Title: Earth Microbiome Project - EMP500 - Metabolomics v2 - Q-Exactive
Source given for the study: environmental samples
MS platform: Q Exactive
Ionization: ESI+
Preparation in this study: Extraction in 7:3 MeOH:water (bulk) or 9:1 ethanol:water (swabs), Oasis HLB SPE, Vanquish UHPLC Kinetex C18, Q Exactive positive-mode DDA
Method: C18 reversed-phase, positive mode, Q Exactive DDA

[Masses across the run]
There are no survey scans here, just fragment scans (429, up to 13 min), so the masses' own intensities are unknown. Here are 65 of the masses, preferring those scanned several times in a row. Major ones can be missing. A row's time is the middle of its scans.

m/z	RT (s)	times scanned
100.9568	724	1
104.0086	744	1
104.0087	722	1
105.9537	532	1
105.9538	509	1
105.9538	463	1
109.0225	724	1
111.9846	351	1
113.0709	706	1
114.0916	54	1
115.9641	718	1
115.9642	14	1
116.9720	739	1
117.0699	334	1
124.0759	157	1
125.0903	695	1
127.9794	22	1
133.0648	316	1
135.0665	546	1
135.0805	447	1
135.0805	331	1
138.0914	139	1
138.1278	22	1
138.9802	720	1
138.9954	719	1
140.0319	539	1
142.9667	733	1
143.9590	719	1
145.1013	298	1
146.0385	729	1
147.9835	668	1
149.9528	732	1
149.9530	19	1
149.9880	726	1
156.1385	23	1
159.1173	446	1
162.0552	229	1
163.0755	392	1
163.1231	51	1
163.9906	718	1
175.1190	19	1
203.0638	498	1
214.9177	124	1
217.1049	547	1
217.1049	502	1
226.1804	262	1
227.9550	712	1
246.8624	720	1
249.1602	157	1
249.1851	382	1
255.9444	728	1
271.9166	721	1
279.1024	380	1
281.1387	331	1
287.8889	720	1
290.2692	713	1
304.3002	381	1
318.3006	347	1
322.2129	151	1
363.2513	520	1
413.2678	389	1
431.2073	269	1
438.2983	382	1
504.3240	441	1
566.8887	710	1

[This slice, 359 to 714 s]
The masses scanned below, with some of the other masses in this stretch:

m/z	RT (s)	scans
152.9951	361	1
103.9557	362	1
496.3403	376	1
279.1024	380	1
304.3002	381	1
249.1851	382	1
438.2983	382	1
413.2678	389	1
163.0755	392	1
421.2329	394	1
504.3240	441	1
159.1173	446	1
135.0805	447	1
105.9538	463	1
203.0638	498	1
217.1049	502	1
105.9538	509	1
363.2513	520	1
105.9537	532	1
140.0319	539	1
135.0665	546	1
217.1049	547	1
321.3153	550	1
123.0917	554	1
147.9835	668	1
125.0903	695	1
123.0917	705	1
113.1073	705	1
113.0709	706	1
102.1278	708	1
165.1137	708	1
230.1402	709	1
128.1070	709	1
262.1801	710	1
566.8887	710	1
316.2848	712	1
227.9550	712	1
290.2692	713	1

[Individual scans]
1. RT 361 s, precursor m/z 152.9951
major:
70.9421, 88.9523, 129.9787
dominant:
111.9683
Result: Likely inorganic or metal-containing ion. Confidence 0.80.

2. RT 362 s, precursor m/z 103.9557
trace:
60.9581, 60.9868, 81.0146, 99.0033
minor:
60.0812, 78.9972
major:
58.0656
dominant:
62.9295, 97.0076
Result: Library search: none. No formula scored well.

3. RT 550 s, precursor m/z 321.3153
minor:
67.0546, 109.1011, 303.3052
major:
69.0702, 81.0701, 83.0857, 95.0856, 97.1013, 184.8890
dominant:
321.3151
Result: Composition C22H41O+; not identified further. Confidence 1.00. Likely class: Fatty Acyls.
Peaks: m/z 67.0546 C5H7+; m/z 69.0702 C5H9+; m/z 81.0701 C6H9+; m/z 83.0857 C6H11+; m/z 95.0856 C7H11+; m/z 97.1013 C7H13+; m/z 109.1011 C8H13+; m/z 303.3052 C22H39+ (H2O lost); m/z 321.3151 C22H41O+ precursor

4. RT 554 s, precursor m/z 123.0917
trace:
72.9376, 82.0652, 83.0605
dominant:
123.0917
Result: Composition C7H11N2+; not identified further. Confidence 0.99.
Peaks: m/z 82.0652 C5H8N+ (C2H3N lost); m/z 83.0605 C4H7N2+ (C3H4 lost); m/z 123.0917 C7H11N2+ precursor

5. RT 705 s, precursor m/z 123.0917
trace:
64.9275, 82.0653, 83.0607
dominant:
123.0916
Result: Composition C7H11N2+; not identified further. Confidence 0.99.
Peaks: m/z 82.0653 C5H8N+ (C2H3N lost); m/z 83.0607 C4H7N2+ (C3H4 lost); m/z 123.0916 C7H11N2+ precursor

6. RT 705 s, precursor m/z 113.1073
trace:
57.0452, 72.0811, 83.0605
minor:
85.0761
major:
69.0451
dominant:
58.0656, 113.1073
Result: Likely formula C6H12N2 ([M+H]+, ion C6H13N2+). Confidence 0.81. Likely class: Organonitrogen compounds.
Possible structures for C6H13N2 [M]+ (probability): cyanomethyl-ethyl-dimethylazanium, CC[N+](C)(C)CC#N: 15%; other: 85%
Peaks: m/z 58.0656 C3H8N+ (C3H5N lost); m/z 69.0451 C3H5N2+ (C3H8 lost); m/z 72.0811 C4H10N+ (C2H3N lost); m/z 83.0605 C4H7N2+ (C2H6 lost); m/z 85.0761 C4H9N2+ (C2H4 lost); m/z 113.1073 C6H13N2+ precursor

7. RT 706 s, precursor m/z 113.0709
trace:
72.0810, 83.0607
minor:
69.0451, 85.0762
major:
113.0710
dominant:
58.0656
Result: Composition C5H9N2O+; not identified further. Confidence 1.00.
Peaks: m/z 58.0656 C3H8N+ (C2HNO lost); m/z 69.0451 C3H5N2+ (C2H4O lost); m/z 83.0607 C4H7N2+ (CH2O lost); m/z 85.0762 C4H9N2+ (CO lost); m/z 113.0710 C5H9N2O+ precursor

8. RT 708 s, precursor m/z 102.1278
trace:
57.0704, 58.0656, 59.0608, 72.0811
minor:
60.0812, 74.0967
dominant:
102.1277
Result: Composition C6H16N+; not identified further. Confidence 1.00. Likely class: Organonitrogen compounds.
Peaks: m/z 57.0704 C4H9+ (C2H7N lost); m/z 58.0656 C3H8N+ (C3H8 lost); m/z 60.0812 C3H10N+ (C3H6 lost); m/z 72.0811 C4H10N+ (C2H6 lost); m/z 74.0967 C4H12N+ (C2H4 lost); m/z 102.1277 C6H16N+ precursor

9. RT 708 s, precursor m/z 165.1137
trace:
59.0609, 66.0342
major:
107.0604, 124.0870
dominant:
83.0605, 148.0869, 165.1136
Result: Composition C8H13N4+; not identified further. Confidence 1.00.
Peaks: m/z 59.0609 C2H7N2+; m/z 66.0342 C4H4N+ (C4H9N3 lost); m/z 83.0605 C4H7N2+ (C4H6N2 lost); m/z 107.0604 C6H7N2+ (C2H6N2 lost); m/z 124.0870 C6H10N3+ (C2H3N lost); m/z 148.0869 C8H10N3+ (NH3 lost); m/z 165.1136 C8H13N4+ precursor

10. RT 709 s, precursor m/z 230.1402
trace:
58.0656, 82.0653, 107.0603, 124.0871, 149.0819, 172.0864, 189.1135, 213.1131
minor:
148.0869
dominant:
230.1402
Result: Composition C12H16N5+; not identified further. Confidence 1.00. Likely class: Diazines.
Peaks: m/z 82.0653 C5H8N+; m/z 107.0603 C6H7N2+; m/z 124.0871 C6H10N3+; m/z 148.0869 C8H10N3+ (C4H6N2 lost); m/z 149.0819 C7H9N4+ (C5H7N lost); m/z 172.0864 C10H10N3+ (C2H6N2 lost); m/z 189.1135 C10H13N4+ (C2H3N lost); m/z 230.1402 C12H16N5+ precursor

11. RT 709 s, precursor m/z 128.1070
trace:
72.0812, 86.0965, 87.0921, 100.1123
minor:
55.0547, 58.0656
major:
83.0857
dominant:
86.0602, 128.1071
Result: Likely formula C7H13NO ([M+H]+, ion C7H14NO+). Confidence 0.92.
Peaks: m/z 55.0547 C4H7+ (C3H7NO lost); m/z 58.0656 C3H8N+ (C4H6O lost); m/z 83.0857 C6H11+ (CH3NO lost); m/z 86.0602 C4H8NO+ (C3H6 lost); m/z 86.0965 C5H12N+ (C2H2O lost); m/z 128.1071 C7H14NO+ precursor

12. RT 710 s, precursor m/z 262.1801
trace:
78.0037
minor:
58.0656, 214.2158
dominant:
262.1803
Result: Composition C16H24NO2+; not identified further. Confidence 0.95.
Peaks: m/z 58.0656 C3H8N+; m/z 262.1803 C16H24NO2+ precursor

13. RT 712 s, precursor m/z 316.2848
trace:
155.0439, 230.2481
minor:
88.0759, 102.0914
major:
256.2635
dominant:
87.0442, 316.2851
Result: Likely formula C18H37NO3 ([M+H]+, ion C18H38NO3+). Confidence 0.81.
Possible structures for C18H37NO3 [M+H]+ (probability): 2-[dodecyl(2-hydroxyethyl)amino]ethyl acetate, CCCCCCCCCCCCN(CCO)CCOC(C)=O: 57%; other: 43%
Peaks: m/z 87.0442 C4H7O2+; m/z 88.0759 C4H10NO+; m/z 102.0914 C5H12NO+; m/z 230.2481 C14H32NO+ (C4H6O2 lost); m/z 256.2635 C16H34NO+ (C2H4O2 lost); m/z 316.2851 C18H38NO3+ precursor

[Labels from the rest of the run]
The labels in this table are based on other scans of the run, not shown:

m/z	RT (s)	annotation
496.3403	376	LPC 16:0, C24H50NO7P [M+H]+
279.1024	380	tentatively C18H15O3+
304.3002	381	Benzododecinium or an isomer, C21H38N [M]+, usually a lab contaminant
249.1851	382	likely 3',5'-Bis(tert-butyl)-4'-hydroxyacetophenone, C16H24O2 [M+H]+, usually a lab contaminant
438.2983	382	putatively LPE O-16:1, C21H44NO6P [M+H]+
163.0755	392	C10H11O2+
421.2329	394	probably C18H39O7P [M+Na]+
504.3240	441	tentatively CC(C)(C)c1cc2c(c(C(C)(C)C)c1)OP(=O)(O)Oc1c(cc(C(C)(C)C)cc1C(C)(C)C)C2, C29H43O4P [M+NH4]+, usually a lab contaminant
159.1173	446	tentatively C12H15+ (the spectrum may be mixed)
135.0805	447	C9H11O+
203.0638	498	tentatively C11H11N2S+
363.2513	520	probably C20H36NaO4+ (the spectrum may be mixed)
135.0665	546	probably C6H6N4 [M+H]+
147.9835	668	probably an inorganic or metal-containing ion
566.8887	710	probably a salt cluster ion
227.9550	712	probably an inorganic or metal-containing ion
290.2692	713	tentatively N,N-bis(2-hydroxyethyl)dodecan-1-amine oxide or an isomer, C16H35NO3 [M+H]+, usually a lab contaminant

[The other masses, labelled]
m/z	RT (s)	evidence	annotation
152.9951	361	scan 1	probably an inorganic or metal-containing ion
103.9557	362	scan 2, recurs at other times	unknown (perhaps background, or a peak's tail)
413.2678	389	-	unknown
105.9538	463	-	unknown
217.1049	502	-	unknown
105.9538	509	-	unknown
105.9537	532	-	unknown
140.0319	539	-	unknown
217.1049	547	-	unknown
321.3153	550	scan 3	C22H41O+
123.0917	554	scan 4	C7H11N2+
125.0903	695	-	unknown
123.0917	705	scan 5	C7H11N2+
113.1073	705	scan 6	probably C6H12N2 [M+H]+
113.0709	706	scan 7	C5H9N2O+
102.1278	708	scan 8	C6H16N+
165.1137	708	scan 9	C8H13N4+
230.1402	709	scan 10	C12H16N5+
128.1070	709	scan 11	probably C7H13NO [M+H]+
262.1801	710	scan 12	C16H24NO2+
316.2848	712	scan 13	probably C18H37NO3 [M+H]+